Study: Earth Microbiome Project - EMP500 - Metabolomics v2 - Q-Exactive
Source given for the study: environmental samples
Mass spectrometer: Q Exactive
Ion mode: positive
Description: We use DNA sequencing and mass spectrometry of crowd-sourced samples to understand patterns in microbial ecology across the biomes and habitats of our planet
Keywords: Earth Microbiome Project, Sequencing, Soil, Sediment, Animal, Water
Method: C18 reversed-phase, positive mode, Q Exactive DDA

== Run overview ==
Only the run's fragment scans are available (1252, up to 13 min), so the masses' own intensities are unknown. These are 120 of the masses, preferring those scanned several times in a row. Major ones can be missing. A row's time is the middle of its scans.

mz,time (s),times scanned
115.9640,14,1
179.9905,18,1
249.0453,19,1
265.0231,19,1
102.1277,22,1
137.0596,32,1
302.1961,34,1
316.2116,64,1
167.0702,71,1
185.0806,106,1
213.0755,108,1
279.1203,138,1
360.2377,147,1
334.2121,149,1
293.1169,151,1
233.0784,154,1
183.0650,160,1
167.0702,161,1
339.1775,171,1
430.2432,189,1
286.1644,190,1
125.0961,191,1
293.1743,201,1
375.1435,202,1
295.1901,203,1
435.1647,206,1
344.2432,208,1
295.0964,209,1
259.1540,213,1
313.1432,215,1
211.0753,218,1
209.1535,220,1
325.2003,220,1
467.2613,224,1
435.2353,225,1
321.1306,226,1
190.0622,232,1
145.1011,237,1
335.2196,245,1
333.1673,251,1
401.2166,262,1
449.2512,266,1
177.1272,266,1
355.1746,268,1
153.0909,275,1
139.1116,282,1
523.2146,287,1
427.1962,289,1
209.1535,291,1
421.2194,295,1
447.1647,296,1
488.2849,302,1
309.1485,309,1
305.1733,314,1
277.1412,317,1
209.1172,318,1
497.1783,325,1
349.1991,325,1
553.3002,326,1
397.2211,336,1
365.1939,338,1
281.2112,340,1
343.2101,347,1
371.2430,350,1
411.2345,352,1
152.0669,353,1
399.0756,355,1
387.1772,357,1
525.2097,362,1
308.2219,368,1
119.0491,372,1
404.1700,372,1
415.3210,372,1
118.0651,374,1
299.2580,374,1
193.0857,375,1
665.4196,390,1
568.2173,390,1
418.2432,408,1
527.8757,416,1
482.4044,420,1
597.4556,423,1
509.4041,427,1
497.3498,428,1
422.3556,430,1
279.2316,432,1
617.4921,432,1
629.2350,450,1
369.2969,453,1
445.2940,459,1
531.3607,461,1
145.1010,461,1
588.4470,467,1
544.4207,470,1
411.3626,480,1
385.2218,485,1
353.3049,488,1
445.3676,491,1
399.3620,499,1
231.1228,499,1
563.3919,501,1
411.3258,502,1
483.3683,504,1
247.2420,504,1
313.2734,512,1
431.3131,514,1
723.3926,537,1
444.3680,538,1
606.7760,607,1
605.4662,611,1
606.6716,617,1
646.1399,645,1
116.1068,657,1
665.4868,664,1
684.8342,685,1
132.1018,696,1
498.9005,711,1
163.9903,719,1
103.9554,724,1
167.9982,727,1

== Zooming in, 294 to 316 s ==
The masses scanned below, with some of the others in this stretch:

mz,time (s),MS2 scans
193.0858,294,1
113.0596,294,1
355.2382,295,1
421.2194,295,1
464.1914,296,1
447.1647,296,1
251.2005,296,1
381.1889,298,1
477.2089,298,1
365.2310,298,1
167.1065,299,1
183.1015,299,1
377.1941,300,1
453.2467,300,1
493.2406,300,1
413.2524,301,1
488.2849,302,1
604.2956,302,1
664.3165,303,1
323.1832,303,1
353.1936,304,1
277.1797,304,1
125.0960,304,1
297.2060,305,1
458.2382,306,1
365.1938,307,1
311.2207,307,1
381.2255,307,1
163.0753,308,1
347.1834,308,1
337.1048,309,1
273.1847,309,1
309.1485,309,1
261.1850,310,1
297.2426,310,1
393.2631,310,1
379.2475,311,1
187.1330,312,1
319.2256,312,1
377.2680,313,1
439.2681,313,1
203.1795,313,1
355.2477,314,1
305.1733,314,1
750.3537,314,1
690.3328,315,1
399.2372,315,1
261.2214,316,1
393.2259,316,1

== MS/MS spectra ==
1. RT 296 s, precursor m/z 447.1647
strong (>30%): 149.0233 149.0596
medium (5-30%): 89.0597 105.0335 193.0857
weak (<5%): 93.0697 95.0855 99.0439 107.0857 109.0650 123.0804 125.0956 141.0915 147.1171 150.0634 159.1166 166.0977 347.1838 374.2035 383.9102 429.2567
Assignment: Best ion formula, uncertain: C23H27O9+.
Annotated peaks:
- m/z 89.0597 C4H9O2+
- m/z 105.0335 C7H5O+
- m/z 149.0233 C8H5O3+
- m/z 149.0596 C9H9O2+
- m/z 193.0857 C11H13O3+

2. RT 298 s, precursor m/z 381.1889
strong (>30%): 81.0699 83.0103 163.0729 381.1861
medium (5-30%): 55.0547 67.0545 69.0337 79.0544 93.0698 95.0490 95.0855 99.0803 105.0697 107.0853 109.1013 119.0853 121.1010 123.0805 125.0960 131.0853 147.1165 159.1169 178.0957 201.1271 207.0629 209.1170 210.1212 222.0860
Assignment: Best ion formula, uncertain: C18H30NaO7+. Another ion of the same compound would help confirm this.
Annotated peaks:
- m/z 55.0547 C4H7+
- m/z 67.0545 C5H7+
- m/z 69.0337 C4H5O+
- m/z 79.0544 C6H7+
- m/z 81.0699 C6H9+
- m/z 83.0103 C2H4NaO2+
- m/z 93.0698 C7H9+
- m/z 95.0490 C6H7O+
- m/z 95.0855 C7H11+
- m/z 99.0803 C6H11O+
- m/z 105.0697 C8H9+
- m/z 107.0853 C8H11+
- m/z 109.1013 C8H13+
- m/z 119.0853 C9H11+
- m/z 121.1010 C9H13+
- m/z 123.0805 C8H11O+
- m/z 125.0960 C8H13O+
- m/z 131.0853 C10H11+
- m/z 147.1165 C11H15+
- m/z 159.1169 C12H15+
- m/z 163.0729 C8H12NaO2+
- m/z 201.1271 C14H17O+
- m/z 207.0629 C9H12NaO4+ loss of C9H18O3
- m/z 209.1170 C12H17O3+ loss of C6H13NaO4
- m/z 381.1861 C18H30NaO7+ (precursor)

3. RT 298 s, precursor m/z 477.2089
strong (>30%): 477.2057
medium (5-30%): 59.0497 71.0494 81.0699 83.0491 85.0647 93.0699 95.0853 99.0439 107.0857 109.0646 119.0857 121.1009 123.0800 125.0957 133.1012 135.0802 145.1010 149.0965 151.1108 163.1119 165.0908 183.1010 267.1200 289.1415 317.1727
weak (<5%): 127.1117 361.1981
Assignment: Fragments with one fitting formula: 163.1119 C11H15O+, 149.0965 C10H13O+, 145.1010 C11H13+, 135.0802 C9H11O+, 133.1012 C10H13+, 127.1117 C8H15O+, 125.0957 C8H13O+, 123.0800 C8H11O+, 121.1009 C9H13+, 119.0857 C9H11+, 109.0646 C7H9O+, 107.0857 C8H11+, 99.0439 C5H7O2+, 95.0853 C7H11+, 93.0699 C7H9+, 85.0647 C5H9O+, 83.0491 C5H7O+, 81.0699 C6H9+, 71.0494 C4H7O+. Tentative formulas, best first: C18H38O12P+, score 0.17; C23H34NaO9+, score 0.15.

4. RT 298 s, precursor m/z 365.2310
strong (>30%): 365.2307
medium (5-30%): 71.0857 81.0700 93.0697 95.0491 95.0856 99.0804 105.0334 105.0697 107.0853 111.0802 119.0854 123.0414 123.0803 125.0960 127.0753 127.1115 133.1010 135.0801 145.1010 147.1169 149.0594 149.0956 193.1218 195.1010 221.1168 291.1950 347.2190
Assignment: Best ion formula, uncertain: C21H33O5+. A better scan would help confirm this.
Annotated peaks:
- m/z 71.0857 C5H11+
- m/z 81.0700 C6H9+
- m/z 93.0697 C7H9+
- m/z 95.0491 C6H7O+
- m/z 95.0856 C7H11+
- m/z 99.0804 C6H11O+
- m/z 105.0334 C7H5O+
- m/z 105.0697 C8H9+
- m/z 107.0853 C8H11+
- m/z 111.0802 C7H11O+
- m/z 119.0854 C9H11+
- m/z 123.0803 C8H11O+
- m/z 125.0960 C8H13O+
- m/z 127.0753 C7H11O2+
- m/z 127.1115 C8H15O+
- m/z 133.1010 C10H13+
- m/z 135.0801 C9H11O+
- m/z 145.1010 C11H13+
- m/z 147.1169 C11H15+
- m/z 149.0594 C9H9O2+
- m/z 149.0956 C10H13O+
- m/z 193.1218 C12H17O2+ loss of C9H16O3
- m/z 195.1010 C11H15O3+ loss of C10H18O2
- m/z 221.1168 C13H17O3+ loss of C8H16O2
- m/z 291.1950 C18H27O3+ loss of C3H6O2
- m/z 365.2307 C21H33O5+ (precursor)

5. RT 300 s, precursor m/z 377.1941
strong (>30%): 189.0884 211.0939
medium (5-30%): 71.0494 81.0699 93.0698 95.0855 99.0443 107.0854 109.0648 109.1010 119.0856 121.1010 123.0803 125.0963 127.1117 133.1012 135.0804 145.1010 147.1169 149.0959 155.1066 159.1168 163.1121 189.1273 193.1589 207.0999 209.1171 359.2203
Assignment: Fragments with one fitting formula: 163.1121 C11H15O+, 159.1168 C12H15+, 155.1066 C9H15O2+, 149.0959 C10H13O+, 147.1169 C11H15+, 145.1010 C11H13+, 135.0804 C9H11O+, 133.1012 C10H13+, 127.1117 C8H15O+, 125.0963 C8H13O+, 123.0803 C8H11O+, 121.1010 C9H13+, 119.0856 C9H11+, 109.1010 C8H13+, 109.0648 C7H9O+, 107.0854 C8H11+, 99.0443 C5H7O2+, 95.0855 C7H11+, 93.0698 C7H9+, 81.0699 C6H9+, 71.0494 C4H7O+.

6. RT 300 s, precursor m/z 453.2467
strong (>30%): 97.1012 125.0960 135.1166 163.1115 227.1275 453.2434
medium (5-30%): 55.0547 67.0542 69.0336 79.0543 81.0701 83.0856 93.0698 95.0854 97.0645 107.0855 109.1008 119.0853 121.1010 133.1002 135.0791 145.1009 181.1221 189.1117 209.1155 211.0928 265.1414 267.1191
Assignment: Possibly a dimer of the ion at 227.1275. Fragments with one fitting formula: 163.1115 C11H15O+, 145.1009 C11H13+, 135.1166 C10H15+, 125.0960 C8H13O+, 121.1010 C9H13+, 119.0853 C9H11+, 109.1008 C8H13+, 107.0855 C8H11+, 97.1012 C7H13+, 97.0645 C6H9O+, 95.0854 C7H11+, 93.0698 C7H9+, 83.0856 C6H11+, 81.0701 C6H9+, 79.0543 C6H7+, 69.0336 C4H5O+, 67.0542 C5H7+, 55.0547 C4H7+. Tentative formulas, best first: C24H37O8+, score 0.19.

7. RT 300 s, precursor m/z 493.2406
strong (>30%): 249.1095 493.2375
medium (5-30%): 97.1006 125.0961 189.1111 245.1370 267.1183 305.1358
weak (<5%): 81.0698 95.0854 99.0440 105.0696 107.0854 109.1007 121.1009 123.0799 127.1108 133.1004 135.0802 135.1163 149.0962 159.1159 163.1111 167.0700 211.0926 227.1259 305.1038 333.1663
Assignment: Fragments with one fitting formula: 125.0961 C8H13O+, 107.0854 C8H11+.

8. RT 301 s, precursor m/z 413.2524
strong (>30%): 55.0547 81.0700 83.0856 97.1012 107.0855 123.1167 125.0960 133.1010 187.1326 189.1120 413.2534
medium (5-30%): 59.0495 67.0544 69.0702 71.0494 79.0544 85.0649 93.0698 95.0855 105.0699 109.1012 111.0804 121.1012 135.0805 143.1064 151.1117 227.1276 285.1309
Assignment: Best ion formula, uncertain: C22H37O7+.
Annotated peaks:
- m/z 55.0547 C4H7+
- m/z 59.0495 C3H7O+
- m/z 67.0544 C5H7+
- m/z 69.0702 C5H9+
- m/z 71.0494 C4H7O+
- m/z 79.0544 C6H7+
- m/z 81.0700 C6H9+
- m/z 83.0856 C6H11+
- m/z 85.0649 C5H9O+
- m/z 93.0698 C7H9+
- m/z 95.0855 C7H11+
- m/z 97.1012 C7H13+
- m/z 105.0699 C8H9+
- m/z 107.0855 C8H11+
- m/z 109.1012 C8H13+
- m/z 111.0804 C7H11O+
- m/z 121.1012 C9H13+
- m/z 123.1167 C9H15+
- m/z 125.0960 C8H13O+
- m/z 133.1010 C10H13+
- m/z 135.0805 C9H11O+
- m/z 143.1064 C8H15O2+
- m/z 151.1117 C10H15O+
- m/z 187.1326 C10H19O3+
- m/z 189.1120 C9H17O4+
- m/z 227.1276 C12H19O4+ loss of C10H18O3
- m/z 413.2534 C22H37O7+ (precursor)

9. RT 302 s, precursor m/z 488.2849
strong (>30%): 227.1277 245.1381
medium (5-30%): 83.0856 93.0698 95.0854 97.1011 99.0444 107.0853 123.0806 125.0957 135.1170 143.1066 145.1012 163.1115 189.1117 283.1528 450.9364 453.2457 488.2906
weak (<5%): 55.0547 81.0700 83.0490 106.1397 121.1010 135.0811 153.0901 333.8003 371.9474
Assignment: Best ion formula, uncertain: C24H42NO9+. Another ion of the same compound would help confirm this.
Annotated peaks:
- m/z 55.0547 C4H7+
- m/z 81.0700 C6H9+
- m/z 83.0490 C5H7O+
- m/z 83.0856 C6H11+
- m/z 93.0698 C7H9+
- m/z 95.0854 C7H11+
- m/z 97.1011 C7H13+
- m/z 99.0444 C5H7O2+
- m/z 107.0853 C8H11+
- m/z 121.1010 C9H13+
- m/z 123.0806 C8H11O+
- m/z 125.0957 C8H13O+
- m/z 135.0811 C9H11O+
- m/z 135.1170 C10H15+
- m/z 143.1066 C8H15O2+
- m/z 145.1012 C11H13+
- m/z 153.0901 C9H13O2+
- m/z 163.1115 C11H15O+
- m/z 189.1117 C9H17O4+
- m/z 227.1277 C12H19O4+
- m/z 245.1381 C12H21O5+
- m/z 488.2906 C24H42NO9+ (precursor)

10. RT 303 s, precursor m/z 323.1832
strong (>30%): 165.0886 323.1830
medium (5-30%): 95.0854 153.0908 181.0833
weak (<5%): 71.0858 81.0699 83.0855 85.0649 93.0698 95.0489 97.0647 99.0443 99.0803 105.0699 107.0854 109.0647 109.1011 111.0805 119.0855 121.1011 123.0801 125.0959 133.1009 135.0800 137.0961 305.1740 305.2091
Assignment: Fragments with one fitting formula: 135.0800 C9H11O+, 133.1009 C10H13+, 125.0959 C8H13O+, 123.0801 C8H11O+, 121.1011 C9H13+, 119.0855 C9H11+, 111.0805 C7H11O+, 109.1011 C8H13+, 109.0647 C7H9O+, 107.0854 C8H11+, 105.0699 C8H9+, 97.0647 C6H9O+, 95.0854 C7H11+, 95.0489 C6H7O+, 93.0698 C7H9+, 83.0855 C6H11+, 81.0699 C6H9+, 71.0858 C5H11+. Tentative formulas, best first: C16H28NaO5+, score 0.24.

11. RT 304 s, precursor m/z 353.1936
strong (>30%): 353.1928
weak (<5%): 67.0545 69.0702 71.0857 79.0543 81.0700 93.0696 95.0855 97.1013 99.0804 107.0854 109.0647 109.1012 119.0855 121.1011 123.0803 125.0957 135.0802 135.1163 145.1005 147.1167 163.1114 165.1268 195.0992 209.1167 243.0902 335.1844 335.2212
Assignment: Fragments with one fitting formula: 163.1114 C11H15O+, 147.1167 C11H15+, 135.1163 C10H15+, 135.0802 C9H11O+, 125.0957 C8H13O+, 123.0803 C8H11O+, 121.1011 C9H13+, 119.0855 C9H11+, 109.1012 C8H13+, 109.0647 C7H9O+, 107.0854 C8H11+, 99.0804 C6H11O+, 97.1013 C7H13+, 95.0855 C7H11+, 93.0696 C7H9+, 81.0700 C6H9+, 79.0543 C6H7+, 71.0857 C5H11+, 69.0702 C5H9+, 67.0545 C5H7+. Tentative formulas, best first: C17H30NaO6+, score 0.26; C23H29OS+, score 0.10.

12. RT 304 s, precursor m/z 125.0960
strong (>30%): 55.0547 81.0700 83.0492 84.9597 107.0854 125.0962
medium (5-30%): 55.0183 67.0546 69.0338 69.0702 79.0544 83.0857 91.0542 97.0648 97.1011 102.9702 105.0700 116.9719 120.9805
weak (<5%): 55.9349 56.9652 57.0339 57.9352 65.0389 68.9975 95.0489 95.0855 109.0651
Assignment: Likely formula C8H12O ([M+H]+, ion C8H13O+).
Annotated peaks:
- m/z 55.0183 C3H3O+ loss of C5H10
- m/z 55.0547 C4H7+ loss of C4H6O
- m/z 57.0339 C3H5O+ loss of C5H8
- m/z 67.0546 C5H7+ loss of C3H6O
- m/z 69.0338 C4H5O+ loss of C4H8
- m/z 69.0702 C5H9+ loss of C3H4O
- m/z 79.0544 C6H7+ loss of C2H6O
- m/z 81.0700 C6H9+ loss of C2H4O
- m/z 83.0492 C5H7O+ loss of C3H6
- m/z 83.0857 C6H11+ loss of C2H2O
- m/z 91.0542 C7H7+
- m/z 97.0648 C6H9O+ loss of C2H4
- m/z 97.1011 C7H13+ loss of CO
- m/z 107.0854 C8H11+ loss of H2O
- m/z 109.0651 C7H9O+ loss of CH4
- m/z 125.0962 C8H13O+ (precursor)

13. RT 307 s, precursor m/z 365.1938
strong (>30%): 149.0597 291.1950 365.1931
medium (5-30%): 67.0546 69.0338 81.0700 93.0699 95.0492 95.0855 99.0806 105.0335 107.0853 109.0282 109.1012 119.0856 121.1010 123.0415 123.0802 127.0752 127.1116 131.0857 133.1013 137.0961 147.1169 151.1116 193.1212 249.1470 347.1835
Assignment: Best ion formula, uncertain: C18H30NaO6+.
Annotated peaks:
- m/z 67.0546 C5H7+
- m/z 69.0338 C4H5O+
- m/z 81.0700 C6H9+
- m/z 93.0699 C7H9+
- m/z 95.0492 C6H7O+
- m/z 95.0855 C7H11+
- m/z 99.0806 C6H11O+
- m/z 105.0335 C7H5O+
- m/z 107.0853 C8H11+
- m/z 109.0282 C6H5O2+
- m/z 109.1012 C8H13+
- m/z 119.0856 C9H11+
- m/z 121.1010 C9H13+
- m/z 123.0415 C5H8NaO2+
- m/z 123.0802 C8H11O+
- m/z 127.0752 C7H11O2+
- m/z 127.1116 C8H15O+
- m/z 131.0857 C10H11+
- m/z 133.1013 C10H13+
- m/z 137.0961 C9H13O+
- m/z 147.1169 C11H15+
- m/z 149.0597 C9H9O2+
- m/z 151.1116 C10H15O+
- m/z 249.1470 C13H22NaO3+ loss of C5H8O3
- m/z 291.1950 C18H27O3+
- m/z 347.1835 C18H28NaO5+ loss of H2O
- m/z 365.1931 C18H30NaO6+ (precursor)

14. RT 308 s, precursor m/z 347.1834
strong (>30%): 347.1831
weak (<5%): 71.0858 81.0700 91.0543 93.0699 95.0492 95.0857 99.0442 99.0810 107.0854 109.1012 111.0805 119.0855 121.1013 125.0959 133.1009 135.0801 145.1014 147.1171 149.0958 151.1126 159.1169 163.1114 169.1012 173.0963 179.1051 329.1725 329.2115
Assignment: Best ion formula, uncertain: C18H28NaO5+. Another ion of the same compound would help confirm this.
Annotated peaks:
- m/z 71.0858 C5H11+
- m/z 81.0700 C6H9+
- m/z 91.0543 C7H7+
- m/z 93.0699 C7H9+
- m/z 95.0492 C6H7O+
- m/z 95.0857 C7H11+
- m/z 99.0442 C5H7O2+
- m/z 99.0810 C6H11O+
- m/z 107.0854 C8H11+
- m/z 109.1012 C8H13+
- m/z 111.0805 C7H11O+
- m/z 119.0855 C9H11+
- m/z 121.1013 C9H13+
- m/z 125.0959 C8H13O+
- m/z 133.1009 C10H13+
- m/z 135.0801 C9H11O+
- m/z 145.1014 C11H13+
- m/z 147.1171 C11H15+
- m/z 149.0958 C10H13O+ loss of C8H15NaO4
- m/z 151.1126 C10H15O+ loss of C8H13NaO4
- m/z 159.1169 C12H15+ loss of C6H13NaO5
- m/z 163.1114 C11H15O+ loss of C7H13NaO4
- m/z 169.1012 C13H13+
- m/z 173.0963 C12H13O+
- m/z 179.1051 C9H16NaO2+ loss of C9H12O3
- m/z 329.1725 C18H26NaO4+ loss of H2O
- m/z 347.1831 C18H28NaO5+ (precursor)

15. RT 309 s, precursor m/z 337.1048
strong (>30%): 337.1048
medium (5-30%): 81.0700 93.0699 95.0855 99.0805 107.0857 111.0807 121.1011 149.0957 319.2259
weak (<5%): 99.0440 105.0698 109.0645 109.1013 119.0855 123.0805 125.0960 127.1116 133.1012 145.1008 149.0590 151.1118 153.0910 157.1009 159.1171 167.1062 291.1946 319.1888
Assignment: Likely formula C18H18O5 ([M+Na]+, ion C18H18NaO5+). A better scan would help confirm this.
Annotated peaks:
- m/z 81.0700 C6H9+
- m/z 93.0699 C7H9+
- m/z 95.0855 C7H11+
- m/z 99.0440 C5H7O2+
- m/z 99.0805 C6H11O+
- m/z 105.0698 C8H9+
- m/z 107.0857 C8H11+
- m/z 109.0645 C7H9O+
- m/z 109.1013 C8H13+
- m/z 111.0807 C7H11O+
- m/z 119.0855 C9H11+
- m/z 121.1011 C9H13+
- m/z 123.0805 C8H11O+
- m/z 125.0960 C8H13O+
- m/z 133.1012 C10H13+
- m/z 145.1008 C11H13+ loss of C7H5NaO5
- m/z 149.0590 C9H9O2+ loss of C9H9NaO3
- m/z 149.0957 C10H13O+ loss of C8H5NaO4
- m/z 151.1118 C10H15O+ loss of C8H3NaO4
- m/z 153.0910 C9H13O2+ loss of C9H5NaO3
- m/z 157.1009 C12H13+ loss of C6H5NaO5
- m/z 159.1171 C12H15+ loss of C6H3NaO5
- m/z 167.1062 C10H15O2+ loss of C8H3NaO3
- m/z 337.1048 C18H18NaO5+ (precursor)

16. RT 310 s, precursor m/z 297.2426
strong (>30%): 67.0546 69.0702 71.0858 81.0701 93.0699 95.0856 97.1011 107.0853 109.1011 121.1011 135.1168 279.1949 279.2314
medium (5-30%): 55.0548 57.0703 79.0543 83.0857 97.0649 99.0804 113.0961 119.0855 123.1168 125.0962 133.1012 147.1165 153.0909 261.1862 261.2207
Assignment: A weak lead: FA 18:1;O2, C18H34O4, [M+H-H2O]+.
Annotated peaks:
- m/z 55.0548 C4H7+
- m/z 57.0703 C4H9+
- m/z 67.0546 C5H7+
- m/z 69.0702 C5H9+
- m/z 71.0858 C5H11+
- m/z 79.0543 C6H7+
- m/z 81.0701 C6H9+
- m/z 83.0857 C6H11+
- m/z 93.0699 C7H9+
- m/z 95.0856 C7H11+
- m/z 97.0649 C6H9O+
- m/z 97.1011 C7H13+
- m/z 99.0804 C6H11O+ loss of C12H22O2
- m/z 107.0853 C8H11+ loss of C10H22O3
- m/z 109.1011 C8H13+ loss of C10H20O3
- m/z 113.0961 C7H13O+ loss of C11H20O2
- m/z 119.0855 C9H11+
- m/z 121.1011 C9H13+ loss of C9H20O3
- m/z 123.1168 C9H15+ loss of C9H18O3
- m/z 125.0962 C8H13O+ loss of C10H20O2
- m/z 133.1012 C10H13+
- m/z 135.1168 C10H15+ loss of C8H18O3
- m/z 147.1165 C11H15+
- m/z 153.0909 C9H13O2+ loss of C9H20O
- m/z 261.2207 C18H29O+ loss of 2 H2O
- m/z 279.2314 C18H31O2+ loss of H2O

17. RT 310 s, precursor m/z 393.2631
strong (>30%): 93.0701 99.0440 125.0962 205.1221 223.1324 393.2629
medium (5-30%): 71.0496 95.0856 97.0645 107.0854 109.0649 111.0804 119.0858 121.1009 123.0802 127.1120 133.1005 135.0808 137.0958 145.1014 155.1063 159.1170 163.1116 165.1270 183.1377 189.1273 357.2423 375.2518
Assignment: Ion formula C23H37O5+; adduct and structure open. A better scan would help confirm this.
Annotated peaks:
- m/z 71.0496 C4H7O+
- m/z 93.0701 C7H9+
- m/z 95.0856 C7H11+
- m/z 97.0645 C6H9O+
- m/z 99.0440 C5H7O2+
- m/z 107.0854 C8H11+
- m/z 109.0649 C7H9O+
- m/z 111.0804 C7H11O+
- m/z 119.0858 C9H11+
- m/z 121.1009 C9H13+
- m/z 123.0802 C8H11O+
- m/z 125.0962 C8H13O+
- m/z 127.1120 C8H15O+
- m/z 133.1005 C10H13+
- m/z 135.0808 C9H11O+
- m/z 137.0958 C9H13O+
- m/z 145.1014 C11H13+
- m/z 155.1063 C9H15O2+
- m/z 159.1170 C12H15+
- m/z 163.1116 C11H15O+
- m/z 165.1270 C11H17O+
- m/z 183.1377 C11H19O2+
- m/z 189.1273 C13H17O+
- m/z 205.1221 C13H17O2+ loss of C10H20O3
- m/z 223.1324 C13H19O3+ loss of C10H18O2
- m/z 357.2423 C23H33O3+ loss of 2 H2O
- m/z 375.2518 C23H35O4+ loss of H2O
- m/z 393.2629 C23H37O5+ (precursor)

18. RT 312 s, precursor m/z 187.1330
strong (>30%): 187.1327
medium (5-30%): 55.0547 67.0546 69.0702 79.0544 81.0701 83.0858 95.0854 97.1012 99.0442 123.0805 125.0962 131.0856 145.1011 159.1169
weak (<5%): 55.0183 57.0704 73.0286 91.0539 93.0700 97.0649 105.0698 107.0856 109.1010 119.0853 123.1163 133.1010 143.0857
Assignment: Ion formula C10H19O3+; adduct and structure open.
Annotated peaks:
- m/z 55.0183 C3H3O+ loss of C7H16O2
- m/z 55.0547 C4H7+ loss of C6H12O3
- m/z 57.0704 C4H9+ loss of C6H10O3
- m/z 67.0546 C5H7+ loss of C5H12O3
- m/z 69.0702 C5H9+ loss of C5H10O3
- m/z 73.0286 C3H5O2+ loss of C7H14O
- m/z 79.0544 C6H7+
- m/z 81.0701 C6H9+ loss of C4H10O3
- m/z 83.0858 C6H11+ loss of C4H8O3
- m/z 91.0539 C7H7+
- m/z 93.0700 C7H9+
- m/z 95.0854 C7H11+ loss of C3H8O3
- m/z 97.0649 C6H9O+ loss of C4H10O2
- m/z 97.1012 C7H13+ loss of C3H6O3
- m/z 99.0442 C5H7O2+ loss of C5H12O
- m/z 105.0698 C8H9+
- m/z 107.0856 C8H11+
- m/z 109.1010 C8H13+ loss of C2H6O3
- m/z 119.0853 C9H11+
- m/z 123.0805 C8H11O+
- m/z 123.1163 C9H15+ loss of CH2O2 + H2O
- m/z 125.0962 C8H13O+ loss of C2H6O2
- m/z 133.1010 C10H13+ loss of 3 H2O
- m/z 187.1327 C10H19O3+ (precursor)

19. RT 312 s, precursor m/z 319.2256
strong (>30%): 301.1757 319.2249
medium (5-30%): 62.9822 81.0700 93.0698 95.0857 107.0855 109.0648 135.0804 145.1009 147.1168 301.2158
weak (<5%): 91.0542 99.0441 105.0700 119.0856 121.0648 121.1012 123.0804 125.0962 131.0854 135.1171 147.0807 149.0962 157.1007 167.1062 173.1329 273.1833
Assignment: Neutral losses: H2O to 301.2158, C2H6O to 273.1833. Fragments with one fitting formula: 173.1329 C13H17+, 157.1007 C12H13+, 149.0962 C10H13O+, 147.1168 C11H15+, 145.1009 C11H13+, 135.1171 C10H15+, 135.0804 C9H11O+, 131.0854 C10H11+, 125.0962 C8H13O+, 123.0804 C8H11O+, 121.1012 C9H13+, 121.0648 C8H9O+, 119.0856 C9H11+, 109.0648 C7H9O+, 107.0855 C8H11+, 105.0700 C8H9+, 99.0441 C5H7O2+, 95.0857 C7H11+, 93.0698 C7H9+, 91.0542 C7H7+, 81.0700 C6H9+.

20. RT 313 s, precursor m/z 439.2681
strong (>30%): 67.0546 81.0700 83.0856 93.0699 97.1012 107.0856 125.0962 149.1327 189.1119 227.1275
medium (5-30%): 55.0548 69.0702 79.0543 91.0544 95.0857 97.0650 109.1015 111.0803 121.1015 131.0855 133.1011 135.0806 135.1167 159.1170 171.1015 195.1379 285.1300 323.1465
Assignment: Fragments with one fitting formula: 171.1015 C9H15O3+, 159.1170 C12H15+, 149.1327 C11H17+, 135.1167 C10H15+, 135.0806 C9H11O+, 133.1011 C10H13+, 131.0855 C10H11+, 125.0962 C8H13O+, 121.1015 C9H13+, 111.0803 C7H11O+, 109.1015 C8H13+, 107.0856 C8H11+, 97.1012 C7H13+, 97.0650 C6H9O+, 95.0857 C7H11+, 93.0699 C7H9+, 91.0544 C7H7+, 83.0856 C6H11+, 81.0700 C6H9+, 79.0543 C6H7+, 69.0702 C5H9+, 67.0546 C5H7+. Tentative formulas, best first: C24H39O7+, score 0.44.

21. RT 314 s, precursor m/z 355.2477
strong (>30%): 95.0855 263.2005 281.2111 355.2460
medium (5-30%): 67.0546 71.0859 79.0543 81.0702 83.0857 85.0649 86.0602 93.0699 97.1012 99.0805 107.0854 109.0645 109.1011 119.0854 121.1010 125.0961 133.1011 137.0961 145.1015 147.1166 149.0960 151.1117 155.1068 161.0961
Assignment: Likely formula C20H34O5 ([M+H]+, ion C20H35O5+).
Annotated peaks:
- m/z 67.0546 C5H7+
- m/z 71.0859 C5H11+
- m/z 79.0543 C6H7+
- m/z 81.0702 C6H9+
- m/z 83.0857 C6H11+
- m/z 85.0649 C5H9O+
- m/z 93.0699 C7H9+
- m/z 95.0855 C7H11+
- m/z 97.1012 C7H13+
- m/z 99.0805 C6H11O+
- m/z 107.0854 C8H11+
- m/z 109.0645 C7H9O+
- m/z 109.1011 C8H13+
- m/z 119.0854 C9H11+
- m/z 121.1010 C9H13+
- m/z 125.0961 C8H13O+
- m/z 133.1011 C10H13+
- m/z 137.0961 C9H13O+
- m/z 145.1015 C11H13+
- m/z 147.1166 C11H15+
- m/z 149.0960 C10H13O+
- m/z 151.1117 C10H15O+
- m/z 155.1068 C9H15O2+
- m/z 161.0961 C11H13O+
- m/z 263.2005 C17H27O2+ loss of C3H8O3
- m/z 281.2111 C17H29O3+ loss of C3H6O2
- m/z 355.2460 C20H35O5+ (precursor)

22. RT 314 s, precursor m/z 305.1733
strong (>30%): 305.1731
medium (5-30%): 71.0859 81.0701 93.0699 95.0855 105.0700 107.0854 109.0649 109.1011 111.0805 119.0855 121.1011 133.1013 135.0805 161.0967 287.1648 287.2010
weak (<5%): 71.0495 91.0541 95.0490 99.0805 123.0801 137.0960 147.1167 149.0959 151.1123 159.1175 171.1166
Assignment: Best ion formula, uncertain: C18H25O4+. A better scan would help confirm this.
Annotated peaks:
- m/z 71.0495 C4H7O+
- m/z 71.0859 C5H11+
- m/z 81.0701 C6H9+
- m/z 91.0541 C7H7+
- m/z 93.0699 C7H9+
- m/z 95.0490 C6H7O+
- m/z 95.0855 C7H11+
- m/z 99.0805 C6H11O+
- m/z 105.0700 C8H9+
- m/z 107.0854 C8H11+ loss of C10H14O4
- m/z 109.0649 C7H9O+ loss of C11H16O3
- m/z 109.1011 C8H13+ loss of C10H12O4
- m/z 111.0805 C7H11O+ loss of C11H14O3
- m/z 119.0855 C9H11+ loss of C9H14O4
- m/z 121.1011 C9H13+ loss of C9H12O4
- m/z 123.0801 C8H11O+ loss of C10H14O3
- m/z 133.1013 C10H13+ loss of C8H12O4
- m/z 135.0805 C9H11O+ loss of C9H14O3
- m/z 137.0960 C9H13O+ loss of C9H12O3
- m/z 147.1167 C11H15+ loss of C7H10O4
- m/z 149.0959 C10H13O+ loss of C8H12O3
- m/z 151.1123 C10H15O+ loss of C8H10O3
- m/z 159.1175 C12H15+ loss of C6H10O4
- m/z 161.0967 C11H13O+ loss of C7H12O3
- m/z 171.1166 C13H15+ loss of C5H10O4
- m/z 287.1648 C18H23O3+ loss of H2O
- m/z 305.1731 C18H25O4+ (precursor)

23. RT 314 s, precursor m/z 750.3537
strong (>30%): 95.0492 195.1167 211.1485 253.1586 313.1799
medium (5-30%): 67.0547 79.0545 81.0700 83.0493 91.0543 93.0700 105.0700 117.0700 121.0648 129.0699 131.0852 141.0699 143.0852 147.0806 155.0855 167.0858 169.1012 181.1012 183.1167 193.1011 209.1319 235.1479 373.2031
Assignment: Likely formula C34H52O17 ([M+NH4]+, ion C34H56NO17+).
Annotated peaks:
- m/z 67.0547 C5H7+
- m/z 79.0545 C6H7+
- m/z 81.0700 C6H9+
- m/z 83.0493 C5H7O+
- m/z 91.0543 C7H7+
- m/z 93.0700 C7H9+
- m/z 95.0492 C6H7O+
- m/z 105.0700 C8H9+
- m/z 117.0700 C9H9+
- m/z 121.0648 C8H9O+
- m/z 129.0699 C10H9+
- m/z 131.0852 C10H11+
- m/z 141.0699 C11H9+
- m/z 143.0852 C11H11+
- m/z 147.0806 C10H11O+
- m/z 155.0855 C12H11+
- m/z 167.0858 C13H11+
- m/z 169.1012 C13H13+
- m/z 181.1012 C14H13+
- m/z 183.1167 C14H15+
- m/z 193.1011 C15H13+
- m/z 195.1167 C15H15+
- m/z 209.1319 C16H17+
- m/z 211.1485 C16H19+
- m/z 235.1479 C18H19+
- m/z 253.1586 C18H21O+
- m/z 313.1799 C20H25O3+
- m/z 373.2031 C25H27NO2+•

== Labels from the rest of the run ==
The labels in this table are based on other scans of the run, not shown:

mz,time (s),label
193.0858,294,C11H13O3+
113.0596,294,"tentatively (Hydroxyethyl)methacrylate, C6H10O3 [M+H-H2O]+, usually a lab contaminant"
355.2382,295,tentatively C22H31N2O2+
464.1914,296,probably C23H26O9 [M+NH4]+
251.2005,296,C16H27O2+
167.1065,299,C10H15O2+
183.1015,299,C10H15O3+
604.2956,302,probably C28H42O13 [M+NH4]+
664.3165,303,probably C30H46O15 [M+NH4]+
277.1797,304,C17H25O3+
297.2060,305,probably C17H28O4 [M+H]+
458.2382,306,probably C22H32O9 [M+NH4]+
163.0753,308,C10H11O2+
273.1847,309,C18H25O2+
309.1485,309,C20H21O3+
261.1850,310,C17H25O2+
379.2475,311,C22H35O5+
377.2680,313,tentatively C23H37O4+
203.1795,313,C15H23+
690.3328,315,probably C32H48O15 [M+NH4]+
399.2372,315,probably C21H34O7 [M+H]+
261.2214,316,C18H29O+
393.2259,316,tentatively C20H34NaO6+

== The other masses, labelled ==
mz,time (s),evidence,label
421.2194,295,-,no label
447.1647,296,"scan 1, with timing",probably [M+H]+ of the molecule that gives 464.1914 (C23H26O9)
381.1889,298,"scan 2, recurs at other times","tentatively C18H30NaO7+ (perhaps background, or a peak's tail)"
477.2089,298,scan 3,no label
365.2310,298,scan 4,tentatively C21H33O5+
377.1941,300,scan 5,no label
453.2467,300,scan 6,no label
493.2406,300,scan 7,no label
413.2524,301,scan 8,tentatively C22H37O7+
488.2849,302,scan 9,tentatively C24H42NO9+
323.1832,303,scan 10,no label
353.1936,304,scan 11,no label
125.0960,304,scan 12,probably C8H12O [M+H]+
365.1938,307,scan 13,tentatively C18H30NaO6+
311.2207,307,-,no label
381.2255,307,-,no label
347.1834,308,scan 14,tentatively C18H28NaO5+
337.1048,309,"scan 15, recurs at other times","probably C18H18O5 [M+Na]+ (perhaps background, or a peak's tail)"
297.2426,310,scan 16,"tentatively FA 18:1;O2, C18H34O4 [M+H-H2O]+"
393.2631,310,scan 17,probably C23H37O5+
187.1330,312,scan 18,C10H19O3+
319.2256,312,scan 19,no label
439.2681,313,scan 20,no label
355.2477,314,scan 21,probably C20H34O5 [M+H]+
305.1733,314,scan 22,tentatively C18H25O4+
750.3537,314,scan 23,probably C34H52O17 [M+NH4]+

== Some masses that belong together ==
- At 296 s, 2 masses probably come from one molecule, C23H26O9: 464.1914 [M+NH4]+ and 447.1647 [M+H]+.